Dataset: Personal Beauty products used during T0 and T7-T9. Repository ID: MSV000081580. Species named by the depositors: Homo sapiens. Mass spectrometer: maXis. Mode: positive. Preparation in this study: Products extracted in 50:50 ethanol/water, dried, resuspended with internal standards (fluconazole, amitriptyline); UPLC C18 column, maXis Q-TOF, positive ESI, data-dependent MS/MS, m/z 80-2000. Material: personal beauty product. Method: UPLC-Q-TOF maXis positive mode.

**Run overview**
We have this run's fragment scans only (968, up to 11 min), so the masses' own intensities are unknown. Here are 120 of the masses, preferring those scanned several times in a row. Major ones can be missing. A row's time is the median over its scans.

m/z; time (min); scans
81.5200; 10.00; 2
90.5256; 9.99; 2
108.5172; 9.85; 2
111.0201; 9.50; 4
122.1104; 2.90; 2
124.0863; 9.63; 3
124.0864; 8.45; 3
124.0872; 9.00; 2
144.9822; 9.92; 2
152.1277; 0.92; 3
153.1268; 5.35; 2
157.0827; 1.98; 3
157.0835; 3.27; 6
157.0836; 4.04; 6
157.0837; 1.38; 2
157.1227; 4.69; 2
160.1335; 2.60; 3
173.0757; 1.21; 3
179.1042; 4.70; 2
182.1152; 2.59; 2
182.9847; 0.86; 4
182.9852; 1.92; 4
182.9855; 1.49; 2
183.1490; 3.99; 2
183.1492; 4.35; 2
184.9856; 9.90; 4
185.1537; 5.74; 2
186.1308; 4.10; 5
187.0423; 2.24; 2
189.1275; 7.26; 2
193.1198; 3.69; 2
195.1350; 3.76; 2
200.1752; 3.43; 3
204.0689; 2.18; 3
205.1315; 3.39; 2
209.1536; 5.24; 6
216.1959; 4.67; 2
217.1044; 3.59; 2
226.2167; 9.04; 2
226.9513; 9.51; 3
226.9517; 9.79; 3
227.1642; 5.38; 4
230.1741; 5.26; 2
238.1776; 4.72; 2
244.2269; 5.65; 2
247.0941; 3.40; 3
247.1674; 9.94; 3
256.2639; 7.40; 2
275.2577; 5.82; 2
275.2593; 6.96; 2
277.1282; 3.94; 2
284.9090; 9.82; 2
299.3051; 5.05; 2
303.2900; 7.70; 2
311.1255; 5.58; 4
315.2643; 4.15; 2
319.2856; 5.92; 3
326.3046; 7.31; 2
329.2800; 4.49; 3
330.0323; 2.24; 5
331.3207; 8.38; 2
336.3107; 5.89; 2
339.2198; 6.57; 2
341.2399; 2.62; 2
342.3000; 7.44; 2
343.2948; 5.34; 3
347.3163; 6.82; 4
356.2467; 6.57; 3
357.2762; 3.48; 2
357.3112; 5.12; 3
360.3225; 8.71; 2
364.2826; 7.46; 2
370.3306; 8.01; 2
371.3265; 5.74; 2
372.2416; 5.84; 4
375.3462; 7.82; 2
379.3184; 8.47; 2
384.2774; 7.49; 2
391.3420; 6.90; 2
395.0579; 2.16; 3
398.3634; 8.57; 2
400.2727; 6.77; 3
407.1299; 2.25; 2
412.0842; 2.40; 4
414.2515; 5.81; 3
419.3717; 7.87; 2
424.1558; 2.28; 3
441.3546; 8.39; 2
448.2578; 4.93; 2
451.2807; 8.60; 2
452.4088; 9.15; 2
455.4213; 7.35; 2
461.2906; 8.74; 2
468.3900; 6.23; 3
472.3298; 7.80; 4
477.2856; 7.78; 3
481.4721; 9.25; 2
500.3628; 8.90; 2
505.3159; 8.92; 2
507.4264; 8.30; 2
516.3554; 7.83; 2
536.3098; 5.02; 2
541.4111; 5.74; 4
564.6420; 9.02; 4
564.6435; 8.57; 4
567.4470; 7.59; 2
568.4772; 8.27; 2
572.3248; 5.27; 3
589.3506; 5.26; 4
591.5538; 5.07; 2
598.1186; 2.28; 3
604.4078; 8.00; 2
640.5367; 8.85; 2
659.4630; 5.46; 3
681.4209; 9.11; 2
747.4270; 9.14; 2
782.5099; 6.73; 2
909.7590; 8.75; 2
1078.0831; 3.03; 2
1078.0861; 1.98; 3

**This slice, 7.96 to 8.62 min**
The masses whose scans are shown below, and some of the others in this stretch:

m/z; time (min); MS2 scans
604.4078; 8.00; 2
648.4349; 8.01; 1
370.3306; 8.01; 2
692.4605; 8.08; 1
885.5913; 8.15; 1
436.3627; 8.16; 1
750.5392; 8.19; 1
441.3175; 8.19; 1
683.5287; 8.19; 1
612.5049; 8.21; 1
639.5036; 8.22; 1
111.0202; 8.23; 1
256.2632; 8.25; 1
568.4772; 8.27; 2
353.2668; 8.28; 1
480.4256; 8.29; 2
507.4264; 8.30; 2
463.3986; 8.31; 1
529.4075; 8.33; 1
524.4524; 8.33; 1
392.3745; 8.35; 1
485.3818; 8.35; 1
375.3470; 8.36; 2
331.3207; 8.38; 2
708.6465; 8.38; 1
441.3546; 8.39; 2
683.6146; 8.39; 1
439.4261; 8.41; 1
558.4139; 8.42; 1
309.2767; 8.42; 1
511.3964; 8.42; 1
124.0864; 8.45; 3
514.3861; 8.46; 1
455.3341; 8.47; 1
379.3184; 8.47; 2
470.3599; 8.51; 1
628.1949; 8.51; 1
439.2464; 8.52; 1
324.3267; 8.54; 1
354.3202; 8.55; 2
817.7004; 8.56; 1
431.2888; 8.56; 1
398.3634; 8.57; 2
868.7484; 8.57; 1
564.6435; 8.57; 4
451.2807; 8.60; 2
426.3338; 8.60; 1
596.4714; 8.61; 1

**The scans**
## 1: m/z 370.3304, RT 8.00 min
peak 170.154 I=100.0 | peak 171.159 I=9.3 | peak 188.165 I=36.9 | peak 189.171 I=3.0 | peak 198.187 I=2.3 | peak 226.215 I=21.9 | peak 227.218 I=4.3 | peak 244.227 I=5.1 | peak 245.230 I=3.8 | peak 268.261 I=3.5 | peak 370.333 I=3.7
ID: Likely formula C22H43NO3 ([M+H]+, ion C22H44NO3+).
Annotated peaks: m/z 170.154 C10H20NO+; m/z 188.165 C10H22NO2+; m/z 226.215 C14H28NO+; m/z 244.227 C14H30NO2+; m/z 370.333 C22H44NO3+ precursor

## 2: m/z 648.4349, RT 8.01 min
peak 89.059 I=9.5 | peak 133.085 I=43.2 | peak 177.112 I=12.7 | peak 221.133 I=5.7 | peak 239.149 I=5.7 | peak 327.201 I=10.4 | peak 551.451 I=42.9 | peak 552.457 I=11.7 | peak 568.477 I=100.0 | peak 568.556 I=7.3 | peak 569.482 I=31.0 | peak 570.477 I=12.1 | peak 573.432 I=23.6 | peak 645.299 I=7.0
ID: Tentative composition C33H62NO11+. The call may need more than this one scan. Much of the strong signal is not assigned to this ion.

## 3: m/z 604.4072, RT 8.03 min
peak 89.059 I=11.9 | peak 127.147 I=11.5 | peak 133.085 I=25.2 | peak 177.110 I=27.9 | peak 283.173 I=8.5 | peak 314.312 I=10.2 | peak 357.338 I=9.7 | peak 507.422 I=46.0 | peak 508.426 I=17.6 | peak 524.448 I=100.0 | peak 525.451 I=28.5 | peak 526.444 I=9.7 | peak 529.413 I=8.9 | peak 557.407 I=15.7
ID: Tentative composition C28H62NO10S+. The call may need more than this one scan.

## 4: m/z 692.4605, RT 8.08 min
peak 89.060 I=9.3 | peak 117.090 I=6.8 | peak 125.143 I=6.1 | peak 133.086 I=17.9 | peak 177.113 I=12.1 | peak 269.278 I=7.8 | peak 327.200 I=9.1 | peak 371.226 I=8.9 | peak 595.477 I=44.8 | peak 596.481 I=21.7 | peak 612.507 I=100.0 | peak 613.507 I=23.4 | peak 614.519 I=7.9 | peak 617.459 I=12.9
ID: Small ions: 89.060 C4H9O2+. No formula scored well. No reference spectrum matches.

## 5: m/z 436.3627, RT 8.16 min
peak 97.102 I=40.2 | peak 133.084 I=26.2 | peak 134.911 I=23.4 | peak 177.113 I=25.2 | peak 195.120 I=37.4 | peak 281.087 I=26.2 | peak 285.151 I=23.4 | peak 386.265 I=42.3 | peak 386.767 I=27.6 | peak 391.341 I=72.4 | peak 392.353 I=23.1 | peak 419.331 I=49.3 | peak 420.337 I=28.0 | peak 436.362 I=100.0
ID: Precursor loses CH3NO to 391.341. Small ions: 97.102 C7H13+. No formula scored well. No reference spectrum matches.

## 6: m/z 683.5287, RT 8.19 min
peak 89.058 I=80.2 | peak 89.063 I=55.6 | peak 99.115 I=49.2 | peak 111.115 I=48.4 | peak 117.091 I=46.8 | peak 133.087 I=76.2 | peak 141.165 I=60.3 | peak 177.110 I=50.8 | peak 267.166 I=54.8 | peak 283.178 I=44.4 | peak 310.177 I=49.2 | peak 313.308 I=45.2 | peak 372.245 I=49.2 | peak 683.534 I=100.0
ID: Tentative composition C36H75O11+. Another ion of the same compound would help confirm this. Much of the strong signal is not assigned to this ion.

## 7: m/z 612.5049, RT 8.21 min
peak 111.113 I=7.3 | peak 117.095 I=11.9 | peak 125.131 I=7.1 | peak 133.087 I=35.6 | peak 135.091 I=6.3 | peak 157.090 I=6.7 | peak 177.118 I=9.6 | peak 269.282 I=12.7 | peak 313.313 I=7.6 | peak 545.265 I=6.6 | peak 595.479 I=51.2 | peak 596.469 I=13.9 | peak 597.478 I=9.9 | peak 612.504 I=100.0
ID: Tentative composition C32H70NO9+.
Annotated peaks: m/z 125.131 C9H17+; m/z 269.282 C18H37O+; m/z 595.479 C32H67O9+ (NH3 lost); m/z 596.469 C31H66NO9+ (CH4 lost); m/z 612.504 C32H70NO9+ precursor

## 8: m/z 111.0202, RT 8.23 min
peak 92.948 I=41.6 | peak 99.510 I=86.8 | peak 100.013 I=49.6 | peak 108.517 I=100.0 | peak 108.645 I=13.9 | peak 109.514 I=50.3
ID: Tentative composition C2H8O3P+. A better scan would help confirm this. Much of the strong signal is not assigned to this ion.

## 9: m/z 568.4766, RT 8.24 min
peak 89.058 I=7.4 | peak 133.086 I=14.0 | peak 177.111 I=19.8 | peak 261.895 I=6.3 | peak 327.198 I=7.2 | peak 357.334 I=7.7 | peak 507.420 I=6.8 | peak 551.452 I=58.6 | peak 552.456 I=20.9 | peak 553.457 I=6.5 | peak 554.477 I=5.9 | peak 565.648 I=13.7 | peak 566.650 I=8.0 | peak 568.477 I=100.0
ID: [M+NH4]+ of C30H62O8; a weak lead is CCCCCCCCCCCCCCCCOCCOCCOCCOCCOCCOCCOCCO or something close to it. A better scan would help confirm this.
Annotated peaks: m/z 551.452 C30H63O8+ (NH3 lost); m/z 568.477 C30H66NO8+ precursor

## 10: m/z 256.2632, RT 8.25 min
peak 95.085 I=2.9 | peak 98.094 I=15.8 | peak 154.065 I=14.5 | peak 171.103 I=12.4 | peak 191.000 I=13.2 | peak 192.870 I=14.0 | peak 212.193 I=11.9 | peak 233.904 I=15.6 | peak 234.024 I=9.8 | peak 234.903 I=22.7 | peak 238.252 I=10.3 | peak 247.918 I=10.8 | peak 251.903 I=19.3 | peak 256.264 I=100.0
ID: Precursor loses H2O to 238.252. No formula scored well. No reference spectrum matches.

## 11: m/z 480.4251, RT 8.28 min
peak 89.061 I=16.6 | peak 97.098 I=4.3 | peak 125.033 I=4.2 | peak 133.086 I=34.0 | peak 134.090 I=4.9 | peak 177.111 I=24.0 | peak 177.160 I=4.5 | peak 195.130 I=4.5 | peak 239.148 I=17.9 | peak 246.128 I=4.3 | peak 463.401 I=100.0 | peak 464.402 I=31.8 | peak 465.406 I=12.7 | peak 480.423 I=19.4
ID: Likely formula C26H54O6 ([M+NH4]+, ion C26H58NO6+).
Annotated peaks: m/z 239.148 C10H23O6+; m/z 463.401 C26H55O6+ (NH3 lost); m/z 480.423 C26H58NO6+ precursor
Possible structures for C26H54O6 [M+NH4]+ (probability): 2-[2-[2-[2-(2-hexadecoxyethoxy)ethoxy]ethoxy]ethoxy]ethanol, CCCCCCCCCCCCCCCCOCCOCCOCCOCCOCCO: 0.46; other: 0.54

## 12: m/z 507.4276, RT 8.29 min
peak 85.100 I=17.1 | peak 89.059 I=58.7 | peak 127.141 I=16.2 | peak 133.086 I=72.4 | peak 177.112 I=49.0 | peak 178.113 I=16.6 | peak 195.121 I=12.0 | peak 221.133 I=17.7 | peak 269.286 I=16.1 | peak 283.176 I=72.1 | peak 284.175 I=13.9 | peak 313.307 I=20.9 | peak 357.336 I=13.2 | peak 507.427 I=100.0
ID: Likely formula C28H58O7 ([M+H]+, ion C28H59O7+). Class: Organooxygen compounds.
Annotated peaks: m/z 85.100 C6H13+; m/z 195.121 C8H19O5+; m/z 283.176 C12H27O7+; m/z 313.307 C20H41O2+; m/z 357.336 C22H45O3+; m/z 507.427 C28H59O7+ precursor
Possible structures for C28H58O7 [M+H]+ (probability): CCCCCCCCCCCCCCCCOCCOCCOCCOCCOCCOCCO: 0.38; other: 0.62

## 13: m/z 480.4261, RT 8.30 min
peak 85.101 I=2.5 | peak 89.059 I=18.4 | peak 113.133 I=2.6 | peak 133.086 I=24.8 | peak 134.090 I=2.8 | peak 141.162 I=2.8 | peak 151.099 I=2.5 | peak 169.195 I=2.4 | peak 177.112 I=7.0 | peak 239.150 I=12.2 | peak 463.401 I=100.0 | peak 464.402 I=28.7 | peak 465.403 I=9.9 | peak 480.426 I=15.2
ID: Likely formula C26H54O6 ([M+NH4]+, ion C26H58NO6+).
Annotated peaks: m/z 239.150 C10H23O6+; m/z 463.401 C26H55O6+ (NH3 lost); m/z 480.426 C26H58NO6+ precursor
Possible structures for C26H54O6 [M+NH4]+ (probability): 2-[2-[2-[2-(2-hexadecoxyethoxy)ethoxy]ethoxy]ethoxy]ethanol, CCCCCCCCCCCCCCCCOCCOCCOCCOCCOCCO: 0.46; other: 0.54

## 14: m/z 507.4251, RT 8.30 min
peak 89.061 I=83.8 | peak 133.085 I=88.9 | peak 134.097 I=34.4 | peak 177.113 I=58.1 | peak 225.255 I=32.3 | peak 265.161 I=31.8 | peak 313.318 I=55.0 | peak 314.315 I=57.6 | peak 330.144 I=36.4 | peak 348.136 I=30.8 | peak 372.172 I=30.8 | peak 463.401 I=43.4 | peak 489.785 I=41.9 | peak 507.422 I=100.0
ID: The ion is C28H59O7+. A better scan would help confirm this. Much of the strong signal is not assigned to this ion.

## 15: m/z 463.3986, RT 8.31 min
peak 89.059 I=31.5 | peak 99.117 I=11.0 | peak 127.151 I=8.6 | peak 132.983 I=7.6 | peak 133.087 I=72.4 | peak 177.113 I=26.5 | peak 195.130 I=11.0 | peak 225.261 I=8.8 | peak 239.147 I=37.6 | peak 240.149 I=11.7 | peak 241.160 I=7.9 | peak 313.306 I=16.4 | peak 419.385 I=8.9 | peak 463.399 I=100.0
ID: Appears at about the same time as scan 11, and the two masses fit one molecule, C26H54O6, as [M+NH4]+ there and [M+H]+ here. [M+H]+ of C26H54O6; a weak lead is 2-[2-[2-[2-(2-hexadecoxyethoxy)ethoxy]ethoxy]ethoxy]ethanol, CCCCCCCCCCCCCCCCOCCOCCOCCOCCOCCO or something close to it.
Annotated peaks: m/z 99.117 C7H15+; m/z 239.147 C10H23O6+; m/z 463.399 C26H55O6+ precursor
Possible structures for C26H54O6 [M+H]+ (probability): 2-[2-[2-[2-(2-hexadecoxyethoxy)ethoxy]ethoxy]ethoxy]ethanol, CCCCCCCCCCCCCCCCOCCOCCOCCOCCOCCO: 0.42; other: 0.58

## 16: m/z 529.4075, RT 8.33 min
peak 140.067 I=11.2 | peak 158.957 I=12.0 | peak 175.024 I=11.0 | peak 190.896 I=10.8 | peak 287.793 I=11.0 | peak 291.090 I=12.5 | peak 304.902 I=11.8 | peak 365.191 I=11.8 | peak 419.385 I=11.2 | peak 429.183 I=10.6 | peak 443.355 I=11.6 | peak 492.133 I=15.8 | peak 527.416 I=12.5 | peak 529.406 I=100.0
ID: Comes out with scan 12, and together they fit one molecule, C28H58O7, as [M+H]+ there and [M+Na]+ here. That would make the ion C28H58NaO7+.

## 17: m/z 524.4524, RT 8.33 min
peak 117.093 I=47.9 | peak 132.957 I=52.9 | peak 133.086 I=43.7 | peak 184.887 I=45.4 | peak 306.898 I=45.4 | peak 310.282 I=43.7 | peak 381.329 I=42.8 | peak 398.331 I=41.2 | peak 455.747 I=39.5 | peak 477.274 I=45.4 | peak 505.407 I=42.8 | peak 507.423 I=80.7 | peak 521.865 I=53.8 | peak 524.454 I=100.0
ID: Appears at about the same time as scan 12, and the two masses fit one molecule, C28H58O7, as [M+H]+ there and [M+NH4]+ here. So this ion is probably C28H62NO7+.

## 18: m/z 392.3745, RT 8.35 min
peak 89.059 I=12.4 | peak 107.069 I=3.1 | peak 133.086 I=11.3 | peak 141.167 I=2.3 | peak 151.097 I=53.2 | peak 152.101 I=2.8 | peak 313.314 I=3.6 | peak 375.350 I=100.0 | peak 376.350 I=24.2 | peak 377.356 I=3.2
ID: Likely formula C22H46O4 ([M+NH4]+, ion C22H50NO4+).
Annotated peaks: m/z 151.097 C6H15O4+; m/z 375.350 C22H47O4+ (NH3 lost)
Possible structures for C22H46O4 [M+NH4]+ (probability): 2-[2-(2-hexadecoxyethoxy)ethoxy]ethanol, CCCCCCCCCCCCCCCCOCCOCCOCCO: 0.46; other: 0.54

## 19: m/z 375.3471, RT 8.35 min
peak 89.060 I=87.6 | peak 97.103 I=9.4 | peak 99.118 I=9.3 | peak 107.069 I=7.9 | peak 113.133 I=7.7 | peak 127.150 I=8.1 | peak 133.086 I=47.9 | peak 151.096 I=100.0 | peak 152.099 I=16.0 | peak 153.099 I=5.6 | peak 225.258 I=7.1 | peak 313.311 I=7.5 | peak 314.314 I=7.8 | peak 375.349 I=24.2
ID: Appears at about the same time as scan 18, and together they fit one molecule, C22H46O4, as [M+NH4]+ there and [M+H]+ here. So this ion is probably C22H47O4+.
Annotated peaks: m/z 99.118 C7H15+; m/z 107.069 C4H11O3+; m/z 113.133 C8H17+; m/z 151.096 C6H15O4+; m/z 225.258 C16H33+; m/z 313.311 C20H41O2+ (C2H6O2 lost); m/z 375.349 C22H47O4+ precursor

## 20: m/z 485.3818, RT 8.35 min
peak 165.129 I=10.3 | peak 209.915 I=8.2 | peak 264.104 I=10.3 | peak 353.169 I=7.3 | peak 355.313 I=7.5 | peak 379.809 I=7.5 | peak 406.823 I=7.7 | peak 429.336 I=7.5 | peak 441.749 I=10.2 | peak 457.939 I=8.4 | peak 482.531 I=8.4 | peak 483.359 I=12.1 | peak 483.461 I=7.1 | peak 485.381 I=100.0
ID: Comes out with scan 15, and together they fit one molecule, C26H54O6, as [M+H]+ there and [M+Na]+ here. The ion is then C26H54NaO6+.

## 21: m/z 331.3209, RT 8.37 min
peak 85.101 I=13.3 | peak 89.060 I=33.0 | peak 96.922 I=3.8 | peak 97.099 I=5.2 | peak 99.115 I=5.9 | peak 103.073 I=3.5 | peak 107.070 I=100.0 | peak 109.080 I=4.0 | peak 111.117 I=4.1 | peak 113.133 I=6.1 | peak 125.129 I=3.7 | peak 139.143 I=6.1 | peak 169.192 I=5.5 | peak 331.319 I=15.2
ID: Tentative composition C20H43O3+. Another ion of the same compound would help confirm this.
Annotated peaks: m/z 85.101 C6H13+; m/z 107.070 C4H11O3+; m/z 111.117 C8H15+; m/z 113.133 C8H17+; m/z 331.319 C20H43O3+ precursor

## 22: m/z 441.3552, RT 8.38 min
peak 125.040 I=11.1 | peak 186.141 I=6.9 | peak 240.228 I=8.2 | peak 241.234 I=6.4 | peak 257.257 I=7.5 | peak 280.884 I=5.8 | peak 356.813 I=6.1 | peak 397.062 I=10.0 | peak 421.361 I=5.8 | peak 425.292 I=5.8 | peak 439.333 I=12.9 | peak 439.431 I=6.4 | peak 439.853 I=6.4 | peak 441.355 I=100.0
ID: Tentative composition C24H50NaO5+. Another ion of the same compound would help confirm this.

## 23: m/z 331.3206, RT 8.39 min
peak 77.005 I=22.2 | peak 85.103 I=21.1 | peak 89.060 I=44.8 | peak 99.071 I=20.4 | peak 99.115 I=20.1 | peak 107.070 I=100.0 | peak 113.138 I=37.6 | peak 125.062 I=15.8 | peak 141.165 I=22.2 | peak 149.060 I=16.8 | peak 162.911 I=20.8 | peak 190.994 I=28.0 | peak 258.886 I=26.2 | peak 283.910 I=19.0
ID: Tentative composition C20H43O3+. Much of the strong signal is not assigned to this ion.

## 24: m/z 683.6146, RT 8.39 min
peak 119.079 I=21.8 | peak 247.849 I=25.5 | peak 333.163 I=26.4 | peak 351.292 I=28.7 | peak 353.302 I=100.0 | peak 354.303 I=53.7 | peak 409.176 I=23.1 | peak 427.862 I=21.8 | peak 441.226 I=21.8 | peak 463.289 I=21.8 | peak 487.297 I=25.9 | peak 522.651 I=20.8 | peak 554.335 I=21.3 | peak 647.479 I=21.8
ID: Tentative composition C40H84NaO6+. Another ion of the same compound would help confirm this. Much of the strong signal is not assigned to this ion.

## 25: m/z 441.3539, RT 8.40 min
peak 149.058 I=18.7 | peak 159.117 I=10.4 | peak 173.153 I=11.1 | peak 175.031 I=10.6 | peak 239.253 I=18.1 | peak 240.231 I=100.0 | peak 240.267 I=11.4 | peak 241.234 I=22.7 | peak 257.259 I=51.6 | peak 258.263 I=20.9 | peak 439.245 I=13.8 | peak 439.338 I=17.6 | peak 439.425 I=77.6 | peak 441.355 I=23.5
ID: Tentative composition C24H50NaO5+. Another ion of the same compound would help confirm this. Much of the strong signal is not assigned to this ion.

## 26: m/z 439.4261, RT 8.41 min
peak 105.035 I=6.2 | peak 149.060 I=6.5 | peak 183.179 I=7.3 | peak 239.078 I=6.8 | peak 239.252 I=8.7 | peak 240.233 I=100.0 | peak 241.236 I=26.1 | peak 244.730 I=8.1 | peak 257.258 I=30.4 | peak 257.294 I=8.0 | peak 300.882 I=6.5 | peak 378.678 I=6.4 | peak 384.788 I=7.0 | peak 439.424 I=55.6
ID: Ranked ion formulas (unconfirmed): C27H55N2O2+, score 0.17. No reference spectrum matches.

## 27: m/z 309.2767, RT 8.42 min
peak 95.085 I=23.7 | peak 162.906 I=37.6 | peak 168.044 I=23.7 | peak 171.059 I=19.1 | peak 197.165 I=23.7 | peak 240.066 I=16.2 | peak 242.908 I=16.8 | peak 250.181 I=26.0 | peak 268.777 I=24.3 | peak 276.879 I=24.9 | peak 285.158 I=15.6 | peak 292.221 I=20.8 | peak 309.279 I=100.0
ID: Tentative composition C20H37O2+. A better scan would help confirm this. Much of the strong signal is not assigned to this ion.

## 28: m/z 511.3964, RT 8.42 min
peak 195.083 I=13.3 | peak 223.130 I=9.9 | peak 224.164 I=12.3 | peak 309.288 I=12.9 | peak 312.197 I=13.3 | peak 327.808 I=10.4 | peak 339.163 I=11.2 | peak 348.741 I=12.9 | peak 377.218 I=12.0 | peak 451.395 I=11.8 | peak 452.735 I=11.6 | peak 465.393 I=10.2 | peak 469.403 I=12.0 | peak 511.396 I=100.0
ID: Precursor loses CH2O2 to 465.393. No formula scored well. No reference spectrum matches.

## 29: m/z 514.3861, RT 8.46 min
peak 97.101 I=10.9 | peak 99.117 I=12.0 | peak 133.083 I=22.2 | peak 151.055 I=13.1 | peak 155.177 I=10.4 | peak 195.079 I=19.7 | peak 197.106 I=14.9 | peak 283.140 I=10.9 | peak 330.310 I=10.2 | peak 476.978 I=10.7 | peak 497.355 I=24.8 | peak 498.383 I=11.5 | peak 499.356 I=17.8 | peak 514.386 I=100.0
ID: Precursor loses NH3 to 497.355. Small ions: 99.117 C7H15+, 97.101 C7H13+. No formula scored well. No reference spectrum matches.

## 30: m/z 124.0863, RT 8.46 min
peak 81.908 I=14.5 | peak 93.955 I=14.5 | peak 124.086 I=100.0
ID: Tentative composition C6H10N3+. A better scan would help confirm this.

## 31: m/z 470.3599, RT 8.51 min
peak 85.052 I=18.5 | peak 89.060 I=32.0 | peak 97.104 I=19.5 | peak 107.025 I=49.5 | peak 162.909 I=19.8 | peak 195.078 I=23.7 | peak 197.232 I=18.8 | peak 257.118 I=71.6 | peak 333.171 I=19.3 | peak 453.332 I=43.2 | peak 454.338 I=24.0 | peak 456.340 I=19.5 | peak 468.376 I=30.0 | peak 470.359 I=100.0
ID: Precursor loses NH3 to 453.332. Ranked ion formulas (unconfirmed): C25H48N3O5+, score 0.59. Under C25H48N3O5+: fragments: 456.340 C24H46N3O5+, 453.332 C25H45N2O5+, 257.118 C16H17O3+, 107.025 C5H3N2O+. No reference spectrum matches.

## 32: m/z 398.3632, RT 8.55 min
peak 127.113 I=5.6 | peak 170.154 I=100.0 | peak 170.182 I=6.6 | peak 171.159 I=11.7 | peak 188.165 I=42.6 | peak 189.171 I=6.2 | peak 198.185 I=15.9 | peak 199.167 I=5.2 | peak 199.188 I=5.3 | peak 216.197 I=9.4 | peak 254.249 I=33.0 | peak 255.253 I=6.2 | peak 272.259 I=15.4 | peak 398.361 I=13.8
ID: Likely formula C24H47NO3 ([M+H]+, ion C24H48NO3+).
Annotated peaks: m/z 127.113 C8H15O+; m/z 170.154 C10H20NO+; m/z 188.165 C10H22NO2+; m/z 198.185 C12H24NO+; m/z 216.197 C12H26NO2+; m/z 254.249 C16H32NO+; m/z 272.259 C16H34NO2+; m/z 398.361 C24H48NO3+ precursor

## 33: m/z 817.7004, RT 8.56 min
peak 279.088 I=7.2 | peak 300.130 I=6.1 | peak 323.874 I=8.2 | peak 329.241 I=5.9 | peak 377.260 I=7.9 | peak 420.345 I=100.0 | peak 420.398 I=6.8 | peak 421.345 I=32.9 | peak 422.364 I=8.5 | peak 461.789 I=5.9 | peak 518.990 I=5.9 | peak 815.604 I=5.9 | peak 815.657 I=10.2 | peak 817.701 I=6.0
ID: Appears at about the same time as scan 32, and the two masses fit one molecule, C24H47NO3, as [M+H]+ there and [2M+Na]+ here. A weak lead: Cer 24:1;O2, C24H47NO3, [2M+Na]+. Another ion of the same compound would help confirm this.
Annotated peaks: m/z 422.364 C26H48NO3+; m/z 817.701 C48H94N2NaO6+ precursor

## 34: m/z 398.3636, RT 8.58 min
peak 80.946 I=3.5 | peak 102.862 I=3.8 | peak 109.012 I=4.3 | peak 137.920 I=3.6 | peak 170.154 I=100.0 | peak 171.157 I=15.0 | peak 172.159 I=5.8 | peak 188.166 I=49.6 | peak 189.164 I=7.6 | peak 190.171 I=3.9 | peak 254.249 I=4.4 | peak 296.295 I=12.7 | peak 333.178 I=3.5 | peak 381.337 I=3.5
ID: Comes out with scan 33, and the two masses fit one molecule, C24H47NO3, as [2M+Na]+ there and [M+H]+ here. A weak lead: Cer 24:1;O2, C24H47NO3, [M+H]+.
Annotated peaks: m/z 170.154 C10H20NO+; m/z 188.166 C10H22NO2+; m/z 189.164 C14H21+; m/z 254.249 C16H32NO+; m/z 296.295 C19H38NO+

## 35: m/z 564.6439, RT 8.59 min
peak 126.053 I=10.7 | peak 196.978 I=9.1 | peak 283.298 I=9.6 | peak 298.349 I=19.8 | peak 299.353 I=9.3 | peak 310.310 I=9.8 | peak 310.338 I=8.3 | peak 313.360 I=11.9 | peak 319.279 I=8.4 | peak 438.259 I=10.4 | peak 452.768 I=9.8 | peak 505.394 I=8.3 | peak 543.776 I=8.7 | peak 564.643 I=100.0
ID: Tentative composition C39H82N+.

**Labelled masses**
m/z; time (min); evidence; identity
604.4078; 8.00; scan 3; tentatively C28H62NO10S+
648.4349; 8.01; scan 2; tentatively C33H62NO11+ (the spectrum may be mixed)
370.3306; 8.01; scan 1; probably C22H43NO3 [M+H]+
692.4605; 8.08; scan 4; not assigned
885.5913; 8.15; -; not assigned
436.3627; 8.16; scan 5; not assigned
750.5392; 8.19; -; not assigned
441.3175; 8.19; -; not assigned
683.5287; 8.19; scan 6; tentatively C36H75O11+ (the spectrum may be mixed)
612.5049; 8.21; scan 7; tentatively C32H70NO9+
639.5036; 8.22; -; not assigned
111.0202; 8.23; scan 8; tentatively C2H8O3P+ (the spectrum may be mixed)
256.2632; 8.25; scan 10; not assigned
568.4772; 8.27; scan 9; tentatively CCCCCCCCCCCCCCCCOCCOCCOCCOCCOCCOCCOCCO or an isomer, C30H62O8 [M+NH4]+, usually a lab contaminant
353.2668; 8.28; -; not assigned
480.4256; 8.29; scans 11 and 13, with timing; probably [M+NH4]+ of the molecule that gives 463.3986 (C26H54O6), usually a lab contaminant
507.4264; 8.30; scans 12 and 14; probably C28H58O7 [M+H]+
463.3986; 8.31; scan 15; tentatively 2-[2-[2-[2-(2-hexadecoxyethoxy)ethoxy]ethoxy]ethoxy]ethanol or an isomer, C26H54O6 [M+H]+, usually a lab contaminant
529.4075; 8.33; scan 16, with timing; probably [M+Na]+ of the molecule that gives 507.4264 (C28H58O7)
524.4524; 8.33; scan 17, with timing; probably [M+NH4]+ of the molecule that gives 507.4264 (C28H58O7)
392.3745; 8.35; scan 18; probably C22H46O4 [M+NH4]+
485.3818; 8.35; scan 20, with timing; probably [M+Na]+ of the molecule that gives 463.3986 (C26H54O6), usually a lab contaminant
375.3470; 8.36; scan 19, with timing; probably [M+H]+ of the molecule that gives 392.3745 (C22H46O4)
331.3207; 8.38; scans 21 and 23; tentatively C20H43O3+
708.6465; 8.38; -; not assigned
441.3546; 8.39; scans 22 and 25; tentatively C24H50NaO5+
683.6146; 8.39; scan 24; tentatively C40H84NaO6+ (the spectrum may be mixed)
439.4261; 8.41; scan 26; not assigned
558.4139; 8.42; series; probably a PEG-type polymer or detergent, one of a series 44.026 Da apart in neutral mass
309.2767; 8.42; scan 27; tentatively C20H37O2+ (the spectrum may be mixed)
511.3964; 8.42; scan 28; not assigned
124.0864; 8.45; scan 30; tentatively C6H10N3+
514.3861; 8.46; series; probably a PEG-type polymer or detergent, one of a series 44.026 Da apart in neutral mass
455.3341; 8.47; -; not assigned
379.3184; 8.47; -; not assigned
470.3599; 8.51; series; probably a PEG-type polymer or detergent, one of a series 44.026 Da apart in neutral mass
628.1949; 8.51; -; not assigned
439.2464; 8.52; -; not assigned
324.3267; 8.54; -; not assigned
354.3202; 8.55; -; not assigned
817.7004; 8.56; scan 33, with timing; probably [2M+Na]+ of the molecule that gives 398.3634 (tentatively Cer 24:1;O2)
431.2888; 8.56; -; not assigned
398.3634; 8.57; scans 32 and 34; tentatively Cer 24:1;O2, C24H47NO3 [M+H]+
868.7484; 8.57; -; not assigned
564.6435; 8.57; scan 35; tentatively C39H82N+
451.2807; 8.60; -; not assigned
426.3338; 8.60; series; probably a PEG-type polymer or detergent, one of a series 44.026 Da apart in neutral mass
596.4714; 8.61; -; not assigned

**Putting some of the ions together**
- At 8.30 min, 3 masses probably come from one molecule, C28H58O7: 507.4264 [M+H]+, 529.4075 [M+Na]+ and 524.4524 [M+NH4]+.
- At 8.31 min, 3 masses probably come from one molecule, tentatively 2-[2-[2-[2-(2-hexadecoxyethoxy)ethoxy]ethoxy]ethoxy]ethanol or an isomer (C26H54O6), usually a lab contaminant: 463.3986 [M+H]+, 485.3818 [M+Na]+ and 480.4256 [M+NH4]+.
- At 8.35 min, 2 masses probably come from one molecule, C22H46O4: 392.3745 [M+NH4]+ and 375.3470 [M+H]+.
- At 8.57 min, 2 masses probably come from one molecule, tentatively Cer 24:1;O2 (C24H47NO3): 398.3634 [M+H]+ and 817.7004 [2M+Na]+.